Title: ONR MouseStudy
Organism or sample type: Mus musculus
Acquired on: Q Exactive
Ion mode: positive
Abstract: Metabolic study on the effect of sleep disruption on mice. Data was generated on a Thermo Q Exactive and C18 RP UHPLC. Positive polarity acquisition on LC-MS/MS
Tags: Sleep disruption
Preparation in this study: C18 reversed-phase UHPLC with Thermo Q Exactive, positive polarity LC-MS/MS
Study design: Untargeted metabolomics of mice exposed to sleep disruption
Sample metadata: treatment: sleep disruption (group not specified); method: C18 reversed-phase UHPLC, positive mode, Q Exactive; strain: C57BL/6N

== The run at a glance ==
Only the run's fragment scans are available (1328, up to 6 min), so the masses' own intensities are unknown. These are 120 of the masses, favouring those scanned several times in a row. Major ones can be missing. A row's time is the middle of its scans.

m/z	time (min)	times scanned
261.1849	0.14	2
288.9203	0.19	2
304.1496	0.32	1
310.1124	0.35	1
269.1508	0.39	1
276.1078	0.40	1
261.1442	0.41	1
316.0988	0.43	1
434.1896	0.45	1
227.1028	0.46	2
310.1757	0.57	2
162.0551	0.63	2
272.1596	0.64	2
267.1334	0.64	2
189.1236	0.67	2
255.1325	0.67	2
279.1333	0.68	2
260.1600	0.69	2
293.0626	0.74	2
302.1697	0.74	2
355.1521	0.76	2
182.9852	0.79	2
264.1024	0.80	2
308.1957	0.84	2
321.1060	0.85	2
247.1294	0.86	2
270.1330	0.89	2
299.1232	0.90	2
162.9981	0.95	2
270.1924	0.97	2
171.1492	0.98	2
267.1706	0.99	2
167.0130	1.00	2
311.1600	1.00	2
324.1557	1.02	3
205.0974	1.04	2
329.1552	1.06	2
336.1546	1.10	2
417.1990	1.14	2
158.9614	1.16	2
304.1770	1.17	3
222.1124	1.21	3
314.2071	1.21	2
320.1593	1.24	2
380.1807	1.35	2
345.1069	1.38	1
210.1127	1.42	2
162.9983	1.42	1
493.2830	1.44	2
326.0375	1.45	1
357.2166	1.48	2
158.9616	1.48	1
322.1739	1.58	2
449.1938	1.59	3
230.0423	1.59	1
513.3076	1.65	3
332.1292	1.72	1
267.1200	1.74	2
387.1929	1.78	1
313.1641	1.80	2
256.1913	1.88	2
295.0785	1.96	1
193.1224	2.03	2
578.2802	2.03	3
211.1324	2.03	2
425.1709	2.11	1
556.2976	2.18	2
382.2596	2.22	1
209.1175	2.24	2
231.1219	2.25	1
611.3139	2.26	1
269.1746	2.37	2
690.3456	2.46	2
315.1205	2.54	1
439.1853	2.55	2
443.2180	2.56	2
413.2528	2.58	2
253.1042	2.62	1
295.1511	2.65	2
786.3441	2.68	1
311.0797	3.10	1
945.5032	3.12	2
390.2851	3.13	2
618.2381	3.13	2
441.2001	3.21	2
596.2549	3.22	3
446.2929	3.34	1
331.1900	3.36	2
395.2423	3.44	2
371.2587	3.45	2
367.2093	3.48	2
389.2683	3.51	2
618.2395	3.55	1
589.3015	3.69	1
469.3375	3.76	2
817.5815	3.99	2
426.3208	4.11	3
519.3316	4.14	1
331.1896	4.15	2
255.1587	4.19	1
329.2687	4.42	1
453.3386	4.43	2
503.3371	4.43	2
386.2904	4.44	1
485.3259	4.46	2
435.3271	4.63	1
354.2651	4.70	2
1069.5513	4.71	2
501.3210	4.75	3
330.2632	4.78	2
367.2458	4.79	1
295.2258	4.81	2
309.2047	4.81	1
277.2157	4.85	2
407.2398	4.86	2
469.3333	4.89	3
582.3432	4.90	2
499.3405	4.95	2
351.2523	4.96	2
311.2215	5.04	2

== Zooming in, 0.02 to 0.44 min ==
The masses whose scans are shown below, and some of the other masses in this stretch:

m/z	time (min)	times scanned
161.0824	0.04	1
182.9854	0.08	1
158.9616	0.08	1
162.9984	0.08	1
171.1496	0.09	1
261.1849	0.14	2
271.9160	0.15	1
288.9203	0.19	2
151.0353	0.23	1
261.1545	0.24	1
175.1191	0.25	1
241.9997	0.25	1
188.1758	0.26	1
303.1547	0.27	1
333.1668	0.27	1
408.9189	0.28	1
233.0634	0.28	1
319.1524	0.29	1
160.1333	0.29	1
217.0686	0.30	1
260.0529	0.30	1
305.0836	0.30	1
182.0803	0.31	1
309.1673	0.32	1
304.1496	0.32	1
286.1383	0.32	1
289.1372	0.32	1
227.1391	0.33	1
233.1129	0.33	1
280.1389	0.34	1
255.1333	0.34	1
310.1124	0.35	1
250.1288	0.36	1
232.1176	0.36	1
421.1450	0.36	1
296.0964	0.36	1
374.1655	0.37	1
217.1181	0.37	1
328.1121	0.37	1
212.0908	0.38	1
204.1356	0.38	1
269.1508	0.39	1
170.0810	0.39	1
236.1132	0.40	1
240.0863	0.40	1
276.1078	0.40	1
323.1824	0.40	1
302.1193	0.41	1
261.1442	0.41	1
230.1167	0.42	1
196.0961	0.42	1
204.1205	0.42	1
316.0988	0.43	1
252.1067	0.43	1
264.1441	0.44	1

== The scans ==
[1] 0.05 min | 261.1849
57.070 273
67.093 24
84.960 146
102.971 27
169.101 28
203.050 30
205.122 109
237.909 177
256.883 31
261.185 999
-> Best ion formula, uncertain: C17H25O2+. A better scan would help confirm this.

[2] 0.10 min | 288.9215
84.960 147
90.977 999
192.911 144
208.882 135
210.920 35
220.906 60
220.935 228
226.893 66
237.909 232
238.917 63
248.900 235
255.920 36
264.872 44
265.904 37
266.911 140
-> Reads as inorganic or metal-containing ion. Confidence 0.80.

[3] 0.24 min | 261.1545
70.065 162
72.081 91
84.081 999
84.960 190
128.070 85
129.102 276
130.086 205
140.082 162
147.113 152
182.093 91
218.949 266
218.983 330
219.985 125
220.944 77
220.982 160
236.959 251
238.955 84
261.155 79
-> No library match. No confident formula. Fragments with one fitting formula: 84.081 C5H10N+, 72.081 C4H10N+, 70.065 C4H8N+. Often a marker: 84.081 (lysine or pipecolate immonium), 70.065 (proline immonium); isomers are possible.

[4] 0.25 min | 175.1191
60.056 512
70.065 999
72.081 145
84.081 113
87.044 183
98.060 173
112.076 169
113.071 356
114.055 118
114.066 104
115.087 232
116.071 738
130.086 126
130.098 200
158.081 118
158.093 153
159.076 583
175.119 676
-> Ion formula C6H15N4O2+; adduct and structure open. Confidence 1.00.
Fragment ions:
175.119 = C6H15N4O2+ precursor
158.093 = C6H12N3O2+ (loss of NH3)
130.098 = C5H12N3O+ (loss of CH3NO)
116.071 = C5H10NO2+ (loss of CH5N3)
115.087 = C5H11N2O+ (loss of CH4N2O)
114.066 = C4H8N3O+ (loss of C2H7NO)
114.055 = C5H8NO2+ (loss of CH7N3)
113.071 = C5H9N2O+ (loss of CH6N2O)
98.060 = C5H8NO+ (loss of CH7N3O)
87.044 = C4H7O2+ (loss of C2H8N4)
84.081 = C5H10N+ (loss of CH5N3O2)
72.081 = C4H10N+
70.065 = C4H8N+

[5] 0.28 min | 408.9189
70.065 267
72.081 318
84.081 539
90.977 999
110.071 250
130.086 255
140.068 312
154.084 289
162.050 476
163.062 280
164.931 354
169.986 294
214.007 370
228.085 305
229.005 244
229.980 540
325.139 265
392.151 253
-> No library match. No confident formula. Fragments with one fitting formula: 84.081 C5H10N+, 72.081 C4H10N+, 70.065 C4H8N+. Often a marker: 84.081 (lysine or pipecolate immonium), 70.065 (proline immonium); isomers are possible.

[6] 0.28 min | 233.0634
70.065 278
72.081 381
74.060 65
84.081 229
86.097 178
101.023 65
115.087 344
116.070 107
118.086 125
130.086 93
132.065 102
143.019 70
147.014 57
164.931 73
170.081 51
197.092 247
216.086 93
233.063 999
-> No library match. No confident formula. Fragments with one fitting formula: 74.060 C3H8NO+, 70.065 C4H8N+. Often a marker: 70.065 (proline immonium); isomers are possible.

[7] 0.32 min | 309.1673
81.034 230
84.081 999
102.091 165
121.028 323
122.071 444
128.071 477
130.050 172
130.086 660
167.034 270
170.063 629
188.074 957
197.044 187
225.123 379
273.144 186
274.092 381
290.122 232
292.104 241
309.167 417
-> Best ion formula, uncertain: C12H25N2O7+. A better scan would help confirm this. Confidence 0.78.
Fragment ions:
309.167 = C12H25N2O7+ precursor
273.144 = C12H21N2O5+ (loss of 2 H2O)
225.123 = C11H17N2O3+
167.034 = C8H7O4+
130.086 = C6H12NO2+
130.050 = C5H8NO3+
128.071 = C6H10NO2+
121.028 = C7H5O2+
102.091 = C5H12NO+
84.081 = C5H10N+
81.034 = C5H5O+
Candidates for C12H24N2O7 [M+H]+, with the chance of each:
fructosyl-lysine, NC(CCCCNCC(=O)C(O)C(O)C(O)CO)C(=O)O (40%)
NC(CCCCNCC1(O)OCC(O)C(O)C1O)C(=O)O (4%)
e-Fructoselysine, NC(CCCCNCC1(O)OC(CO)C(O)C1O)C(=O)O (4%)
not listed (52%)

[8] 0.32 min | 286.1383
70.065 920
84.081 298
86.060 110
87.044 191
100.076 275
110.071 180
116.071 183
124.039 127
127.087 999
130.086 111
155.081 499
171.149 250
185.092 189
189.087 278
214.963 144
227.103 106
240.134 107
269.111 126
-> C12H20N3O5+; most likely C12H19N3O5 as [M+H]+. No structure assigned. Confidence 0.95.
Fragment ions:
269.111 = C12H17N2O5+ (loss of NH3)
240.134 = C11H18N3O3+ (loss of CH2O2)
227.103 = C10H15N2O4+ (loss of C2H5NO)
189.087 = C7H13N2O4+ (loss of C5H7NO)
185.092 = C8H13N2O3+
171.149 = C9H19N2O+
155.081 = C7H11N2O2+
130.086 = C6H12NO2+
127.087 = C6H11N2O+
124.039 = C6H6NO2+
116.071 = C5H10NO2+
110.071 = C5H8N3+
100.076 = C5H10NO+
87.044 = C4H7O2+
86.060 = C4H8NO+
84.081 = C5H10N+
70.065 = C4H8N+
Candidates for C12H19N3O5 [M+H]+, with the chance of each:
Glycyl-prolyl-hydroxyproline, NCC(=O)N1CCCC1C(=O)N1CC(O)CC1C(=O)O (39%)
Gly-Pro-Hyp, NCC(=O)N1CCCC1C(=O)N1CCC(O)C1C(=O)O (7%)
O=C(NCC(=O)N1CC(O)CC1C(=O)O)C1CCCN1 (in silico) (3%)
not listed (51%)

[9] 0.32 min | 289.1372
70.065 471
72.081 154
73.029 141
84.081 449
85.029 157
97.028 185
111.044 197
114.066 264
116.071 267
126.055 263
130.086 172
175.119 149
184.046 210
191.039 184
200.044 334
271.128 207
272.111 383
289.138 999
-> Ion formula C12H21N2O6+; adduct and structure open. Confidence 0.93.
Fragment ions:
289.138 = C12H21N2O6+ precursor
271.128 = C12H19N2O5+ (loss of H2O)
200.044 = C7H8N2O5+•
130.086 = C6H12NO2+
126.055 = C6H8NO2+
116.071 = C5H10NO2+
111.044 = C6H7O2+
97.028 = C5H5O2+
85.029 = C4H5O2+
84.081 = C5H10N+
73.029 = C3H5O2+
72.081 = C4H10N+
70.065 = C4H8N+

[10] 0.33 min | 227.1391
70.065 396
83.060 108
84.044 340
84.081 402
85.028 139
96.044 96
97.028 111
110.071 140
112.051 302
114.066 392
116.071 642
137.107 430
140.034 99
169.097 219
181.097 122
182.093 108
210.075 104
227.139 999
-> C11H19N2O3+; most likely C11H18N2O3 as [M+H]+. No structure assigned. A better scan would help confirm this. Confidence 0.88.
Fragment ions:
227.139 = C11H19N2O3+ precursor
182.093 = C10H14O3+•
181.097 = C9H13N2O2+ (loss of C2H6O)
169.097 = C8H13N2O2+ (loss of C3H6O)
140.034 = C6H6NO3+ (loss of C5H13N)
137.107 = C8H13N2+ (loss of C3H6O3)
116.071 = C5H10NO2+
97.028 = C5H5O2+
96.044 = C5H6NO+
85.028 = C4H5O2+
84.081 = C5H10N+
84.044 = C4H6NO+
83.060 = C4H7N2+
70.065 = C4H8N+

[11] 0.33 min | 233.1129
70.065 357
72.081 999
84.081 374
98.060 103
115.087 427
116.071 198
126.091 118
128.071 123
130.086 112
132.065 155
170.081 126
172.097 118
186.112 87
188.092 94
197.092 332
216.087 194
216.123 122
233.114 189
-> C9H17N2O5+; most likely C9H16N2O5 as [M+H]+. No structure assigned. Confidence 0.95.
Fragment ions:
233.114 = C9H17N2O5+ precursor
216.087 = C9H14NO5+ (loss of NH3)
197.092 = C9H13N2O3+ (loss of 2 H2O)
188.092 = C8H14NO4+ (loss of CH3NO)
172.097 = C8H14NO3+ (loss of CH3NO2)
170.081 = C8H12NO3+ (loss of CH5NO2)
132.065 = C5H10NO3+
130.086 = C6H12NO2+
128.071 = C6H10NO2+
126.091 = C7H12NO+
116.071 = C5H10NO2+
115.087 = C5H11N2O+
98.060 = C5H8NO+
84.081 = C5H10N+
72.081 = C4H10N+
70.065 = C4H8N+
Candidates for C9H16N2O5 [M+H]+, with the chance of each:
H-val-asp-oh, CC(C)C(N)C(=O)NC(CC(=O)O)C(=O)O (18%)
not listed (82%)

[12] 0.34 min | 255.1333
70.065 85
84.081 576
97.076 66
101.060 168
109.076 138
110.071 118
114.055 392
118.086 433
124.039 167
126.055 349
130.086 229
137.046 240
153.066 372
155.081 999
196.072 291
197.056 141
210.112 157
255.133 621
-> Best ion formula, uncertain: C12H19N2O4+. Confidence 0.61.
Fragment ions:
255.133 = C12H19N2O4+ precursor
210.112 = C11H16NO3+ (loss of CH3NO)
197.056 = C8H9N2O4+ (loss of C4H10)
196.072 = C10H12O4+•
155.081 = C7H11N2O2+
153.066 = C7H9N2O2+
130.086 = C6H12NO2+
126.055 = C6H8NO2+
124.039 = C6H6NO2+
118.086 = C5H12NO2+
114.055 = C5H8NO2+
109.076 = C6H9N2+
101.060 = C5H9O2+
97.076 = C5H9N2+
84.081 = C5H10N+
70.065 = C4H8N+
Candidates for C12H18N2O4 [M+H]+, with the chance of each:
Pyridosine, Cc1cc(=O)c(O)cn1CCCCC(N)C(=O)O (6%)
CC1C(C#N)C(=O)C(O)CN1C(=O)OC(C)(C)C (in silico) (5%)
not listed (89%)

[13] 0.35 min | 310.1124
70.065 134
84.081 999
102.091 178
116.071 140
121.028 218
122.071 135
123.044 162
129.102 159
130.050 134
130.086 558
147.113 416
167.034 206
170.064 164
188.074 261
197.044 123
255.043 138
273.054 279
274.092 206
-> C11H20NO9+; most likely C11H19NO9 as [M+H]+. No structure assigned. Confidence 0.85.
Fragment ions:
274.092 = C11H16NO7+ (loss of 2 H2O)
197.044 = C9H9O5+
167.034 = C8H7O4+
130.086 = C6H12NO2+
130.050 = C5H8NO3+
123.044 = C7H7O2+
121.028 = C7H5O2+
116.071 = C5H10NO2+
102.091 = C5H12NO+
84.081 = C5H10N+
70.065 = C4H8N+
Candidates for C11H19NO9 [M+H]+, with the chance of each:
N-acetylneuraminate, CC(=O)NC1C(O)CC(O)(C(=O)O)OC1C(O)C(O)CO (28%)
Aceneuramic acid, CC(=O)NC(C(O)CC(=O)C(=O)O)C(O)C(O)C(O)CO (9%)
CC(=O)NC1C(O)CC2(OC1C(O)C(O)CO)OC2(O)O (4%)
CC(=O)NC(C(O)C(O)CO)C1OC(O)(C(=O)O)CC1O (4%)
not listed (55%)

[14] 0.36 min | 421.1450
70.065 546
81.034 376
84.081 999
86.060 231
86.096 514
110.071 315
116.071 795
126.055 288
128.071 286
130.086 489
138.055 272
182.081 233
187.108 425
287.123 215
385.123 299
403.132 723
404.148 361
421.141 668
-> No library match. Tentative formulas, best first: C16H25N2O11+ 0.76. The first would be C16H24N2O11 as [M+H]+. If C16H25N2O11+: peaks explained: 403.132 C16H23N2O10+, 385.123 C16H21N2O9+, 287.123 C12H19N2O6+, 187.108 C8H15N2O3+, 182.081 C9H12NO3+, 138.055 C7H8NO2+, 130.086 C6H12NO2+, 128.071 C6H10NO2+, 126.055 C6H8NO2+, 116.071 C5H10NO2+, 86.096 C5H12N+, 86.060 C4H8NO+, 84.081 C5H10N+, 81.034 C5H5O+, 70.065 C4H8N+. Mass differences fit 2 H2O to 385.123.

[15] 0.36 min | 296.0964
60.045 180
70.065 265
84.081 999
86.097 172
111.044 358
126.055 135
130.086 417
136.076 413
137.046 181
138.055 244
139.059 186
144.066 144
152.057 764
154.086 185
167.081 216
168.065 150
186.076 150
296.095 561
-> C10H18NO9+; most likely C10H17NO9 as [M+H]+. No structure assigned. A better scan would help confirm this. Confidence 0.89.
Fragment ions:
296.095 = C10H18NO9+ precursor
186.076 = C8H12NO4+
168.065 = C8H10NO3+
154.086 = C8H12NO2+
144.066 = C6H10NO3+
138.055 = C7H8NO2+
136.076 = C8H10NO+
130.086 = C6H12NO2+
126.055 = C6H8NO2+
111.044 = C6H7O2+
86.097 = C5H12N+
84.081 = C5H10N+
70.065 = C4H8N+
60.045 = C2H6NO+
Candidates for C10H17NO9 [M+H]+, with the chance of each:
O=C(O)CC(NCC1(O)OC(CO)C(O)C1O)C(=O)O (9%)
O=C(O)CC(NCC(=O)C(O)C(O)C(O)CO)C(=O)O (4%)
not listed (87%)

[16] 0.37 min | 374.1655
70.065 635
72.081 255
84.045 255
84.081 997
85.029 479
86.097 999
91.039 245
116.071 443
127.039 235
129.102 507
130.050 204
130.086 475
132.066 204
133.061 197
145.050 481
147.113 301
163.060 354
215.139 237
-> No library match. No confident formula. Fragments with one fitting formula: 132.066 C5H10NO3+, 130.050 C5H8NO3+, 116.071 C5H10NO2+, 91.039 C3H7O3+, 86.097 C5H12N+, 85.029 C4H5O2+, 84.081 C5H10N+, 84.045 C4H6NO+, 72.081 C4H10N+, 70.065 C4H8N+. Often a marker: 86.097 (leucine or isoleucine immonium), 84.081 (lysine or pipecolate immonium), 84.045 (glutamate or glutamine fragment); isomers are possible.

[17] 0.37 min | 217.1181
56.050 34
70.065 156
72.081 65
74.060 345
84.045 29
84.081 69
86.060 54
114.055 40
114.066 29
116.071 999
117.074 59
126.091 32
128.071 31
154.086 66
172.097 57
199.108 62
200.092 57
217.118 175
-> Level 2: H-thr-pro-oh | C9H16N2O4 | [M+H]+ | CC(O)C(N)C(=O)N1CCCC1C(=O)O.
Fragment ions:
217.118 = C9H17N2O4+ precursor
199.108 = C9H15N2O3+ (loss of H2O)
172.097 = C8H14NO3+ (loss of CH3NO)
154.086 = C8H12NO2+ (loss of CH5NO2)
128.071 = C6H10NO2+ (loss of C3H7NO2)
126.091 = C7H12NO+ (loss of C2H5NO3)
116.071 = C5H10NO2+ (*N1CCCC1C(=O)O)
114.055 = C5H8NO2+ (*N1CCCC1C(=O)O)
84.081 = C5H10N+
84.045 = C4H6NO+
74.060 = C3H8NO+
72.081 = C4H10N+
70.065 = C4H8N+ pyrrolinium (proline/pyrrolidine immonium)
56.050 = C3H6N+

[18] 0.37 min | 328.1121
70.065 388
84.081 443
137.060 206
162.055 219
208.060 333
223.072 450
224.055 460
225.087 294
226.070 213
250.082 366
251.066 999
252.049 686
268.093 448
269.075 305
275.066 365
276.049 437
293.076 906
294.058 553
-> Reads as metal adduct ion. Confidence 0.56.

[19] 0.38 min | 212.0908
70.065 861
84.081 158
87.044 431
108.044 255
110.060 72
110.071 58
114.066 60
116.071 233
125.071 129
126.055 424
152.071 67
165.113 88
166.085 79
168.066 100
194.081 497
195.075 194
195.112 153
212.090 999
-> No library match. Tentative formulas, best first: C10H14NO4+ 0.89. The first would be C10H13NO4 as [M+H]+. If C10H14NO4+: assigned ions: 194.081 C10H12NO3+, 168.066 C8H10NO3+, 166.085 C9H12NO2+, 152.071 C8H10NO2+, 126.055 C6H8NO2+, 116.071 C5H10NO2+, 110.060 C6H8NO+, 108.044 C6H6NO+, 87.044 C4H7O2+, 84.081 C5H10N+, 70.065 C4H8N+. Mass differences fit H2O to 194.081.

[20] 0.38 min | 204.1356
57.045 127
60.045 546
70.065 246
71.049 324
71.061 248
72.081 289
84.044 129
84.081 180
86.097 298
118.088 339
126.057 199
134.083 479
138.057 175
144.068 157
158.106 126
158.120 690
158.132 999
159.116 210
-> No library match. No confident formula. Fragments with one fitting formula: 86.097 C5H12N+, 84.081 C5H10N+, 84.044 C4H6NO+, 72.081 C4H10N+, 71.061 C3H7N2+, 70.065 C4H8N+, 60.045 C2H6NO+, 57.045 C2H5N2+. Often a marker: 86.097 (leucine or isoleucine immonium), 84.081 (lysine or pipecolate immonium), 70.065 (proline immonium); isomers are possible.

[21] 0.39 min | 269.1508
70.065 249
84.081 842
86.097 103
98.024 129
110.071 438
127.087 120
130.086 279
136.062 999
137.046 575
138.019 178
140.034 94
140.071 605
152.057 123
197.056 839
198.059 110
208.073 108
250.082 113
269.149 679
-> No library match. No confident formula. Fragments with one fitting formula: 140.034 C6H6NO3+, 98.024 C4H4NO2+, 86.097 C5H12N+, 84.081 C5H10N+, 70.065 C4H8N+. Often a marker: 84.081 (lysine or pipecolate immonium), 70.065 (proline immonium); isomers are possible.

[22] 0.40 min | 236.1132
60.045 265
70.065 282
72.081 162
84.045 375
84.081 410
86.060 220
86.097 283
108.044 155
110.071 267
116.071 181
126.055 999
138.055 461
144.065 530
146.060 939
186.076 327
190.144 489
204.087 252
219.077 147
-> C9H18NO6+; most likely C9H17NO6 as [M+H]+. No structure assigned. Confidence 0.98.
Fragment ions:
204.087 = C8H14NO5+ (loss of CH4O)
186.076 = C8H12NO4+
146.060 = C9H8NO+
144.065 = C6H10NO3+ (loss of C3H8O3)
138.055 = C7H8NO2+
126.055 = C6H8NO2+
116.071 = C5H10NO2+
108.044 = C6H6NO+
86.097 = C5H12N+
86.060 = C4H8NO+
84.081 = C5H10N+
84.045 = C4H6NO+
72.081 = C4H10N+
70.065 = C4H8N+
60.045 = C2H6NO+
Candidates for C9H17NO6 [M+H]+, with the chance of each:
COC1C(O)C(CO)OC(O)C1NC(C)=O (10%)
Methyl 2-acetamido-2-deoxy-glucopyranoside, COC1OC(CO)C(O)C(O)C1NC(C)=O (9%)
not listed (81%)

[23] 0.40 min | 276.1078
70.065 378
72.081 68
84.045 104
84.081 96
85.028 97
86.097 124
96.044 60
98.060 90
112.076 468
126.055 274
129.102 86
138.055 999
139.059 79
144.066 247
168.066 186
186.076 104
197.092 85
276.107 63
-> Ion formula C11H18NO7+; adduct and structure open. Confidence 0.97.
Fragment ions:
276.107 = C11H18NO7+ precursor
186.076 = C8H12NO4+ (loss of C3H6O3)
168.066 = C8H10NO3+
144.066 = C6H10NO3+
138.055 = C7H8NO2+
126.055 = C6H8NO2+
112.076 = C6H10NO+
98.060 = C5H8NO+
96.044 = C5H6NO+
86.097 = C5H12N+
85.028 = C4H5O2+
84.081 = C5H10N+
84.045 = C4H6NO+
72.081 = C4H10N+
70.065 = C4H8N+
Candidates, with the chance of each:
N-Acetylmuramic Acid, CC(=O)NC1C(O)OC(CO)C(O)C1OC(C)C(=O)O as [M+H-H2O]+ (33%)
CC(O)=NC1C2OCC(O2)C(O)C1OC(C)C(=O)O as [M+H]+ (26%)
C=CC(=O)N(C(C)=O)C1C(O)OC(CO)C(O)C1O as [M+H]+ (21%)
not listed (20%)

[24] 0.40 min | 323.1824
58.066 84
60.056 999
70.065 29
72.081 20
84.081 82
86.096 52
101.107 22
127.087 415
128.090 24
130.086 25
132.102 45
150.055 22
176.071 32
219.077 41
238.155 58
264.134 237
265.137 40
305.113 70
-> Best ion formula, uncertain: C14H23N6O3+. Confidence 0.58.
Fragment ions:
264.134 = C13H18N3O3+ (loss of CH5N3)
238.155 = C12H20N3O2+ (loss of C2H3N3O)
219.077 = C11H11N2O3+
132.102 = C6H14NO2+
127.087 = C6H11N2O+
86.096 = C5H12N+
84.081 = C5H10N+
58.066 = C3H8N+

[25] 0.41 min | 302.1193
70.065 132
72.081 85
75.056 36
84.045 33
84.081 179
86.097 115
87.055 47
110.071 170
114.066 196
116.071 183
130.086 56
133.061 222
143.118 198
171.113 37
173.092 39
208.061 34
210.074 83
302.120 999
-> Best ion formula, uncertain: C11H21NNaO7+. Another ion of the same compound would help confirm this. Confidence 0.54.
Fragment ions:
302.120 = C11H21NNaO7+ precursor
210.074 = C8H13NNaO4+ (loss of C3H8O3)
130.086 = C6H12NO2+
116.071 = C5H10NO2+
86.097 = C5H12N+
84.081 = C5H10N+
84.045 = C4H6NO+
72.081 = C4H10N+
70.065 = C4H8N+

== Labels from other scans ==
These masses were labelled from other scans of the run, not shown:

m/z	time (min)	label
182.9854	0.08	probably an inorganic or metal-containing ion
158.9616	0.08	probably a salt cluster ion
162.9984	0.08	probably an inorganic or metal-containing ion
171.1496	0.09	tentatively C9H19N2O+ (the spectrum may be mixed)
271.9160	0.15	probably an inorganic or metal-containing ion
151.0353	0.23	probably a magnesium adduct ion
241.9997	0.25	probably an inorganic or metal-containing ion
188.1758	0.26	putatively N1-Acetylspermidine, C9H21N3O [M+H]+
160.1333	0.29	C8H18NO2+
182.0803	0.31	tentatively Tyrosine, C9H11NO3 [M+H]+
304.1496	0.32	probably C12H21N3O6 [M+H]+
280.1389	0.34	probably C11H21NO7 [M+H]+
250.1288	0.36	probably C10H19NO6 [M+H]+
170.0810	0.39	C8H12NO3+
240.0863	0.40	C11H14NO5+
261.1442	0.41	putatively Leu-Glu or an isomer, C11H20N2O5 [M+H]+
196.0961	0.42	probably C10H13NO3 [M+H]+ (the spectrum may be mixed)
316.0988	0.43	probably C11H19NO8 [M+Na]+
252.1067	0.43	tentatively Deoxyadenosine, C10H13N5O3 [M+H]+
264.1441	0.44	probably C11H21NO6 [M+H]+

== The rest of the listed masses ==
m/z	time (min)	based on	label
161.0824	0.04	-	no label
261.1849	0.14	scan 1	tentatively C17H25O2+
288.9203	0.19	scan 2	probably an inorganic or metal-containing ion
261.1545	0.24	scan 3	no label
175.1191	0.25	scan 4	C6H15N4O2+
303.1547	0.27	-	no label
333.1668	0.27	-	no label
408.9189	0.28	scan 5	no label
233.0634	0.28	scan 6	no label
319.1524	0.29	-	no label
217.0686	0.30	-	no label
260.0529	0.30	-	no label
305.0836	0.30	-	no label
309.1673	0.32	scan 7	tentatively C12H25N2O7+
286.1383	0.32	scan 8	probably C12H19N3O5 [M+H]+
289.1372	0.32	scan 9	C12H21N2O6+
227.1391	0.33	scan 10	probably C11H18N2O3 [M+H]+
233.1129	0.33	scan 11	probably C9H16N2O5 [M+H]+
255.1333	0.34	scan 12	tentatively C12H19N2O4+
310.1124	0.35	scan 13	probably C11H19NO9 [M+H]+
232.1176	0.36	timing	probably [M+H-H2O]+ of the molecule that gives 250.1288 (C10H19NO6)
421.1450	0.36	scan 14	no label
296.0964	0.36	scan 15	probably C10H17NO9 [M+H]+
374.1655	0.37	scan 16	no label
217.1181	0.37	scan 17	putatively H-thr-pro-oh, C9H16N2O4 [M+H]+
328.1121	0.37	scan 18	probably a metal adduct ion
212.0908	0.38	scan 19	no label
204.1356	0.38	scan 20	no label
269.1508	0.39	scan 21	no label
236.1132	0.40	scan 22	probably C9H17NO6 [M+H]+
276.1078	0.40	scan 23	C11H18NO7+
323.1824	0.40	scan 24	tentatively C14H23N6O3+
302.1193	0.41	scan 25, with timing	probably [M+Na]+ of the molecule that gives 280.1389 (C11H21NO7)
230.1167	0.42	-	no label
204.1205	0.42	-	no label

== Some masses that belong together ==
- At 0.34 min, 2 masses probably come from one molecule, C11H21NO7: 280.1389 [M+H]+ and 302.1193 [M+Na]+.
- At 0.36 min, 2 masses probably come from one molecule, C10H19NO6: 250.1288 [M+H]+ and 232.1176 [M+H-H2O]+.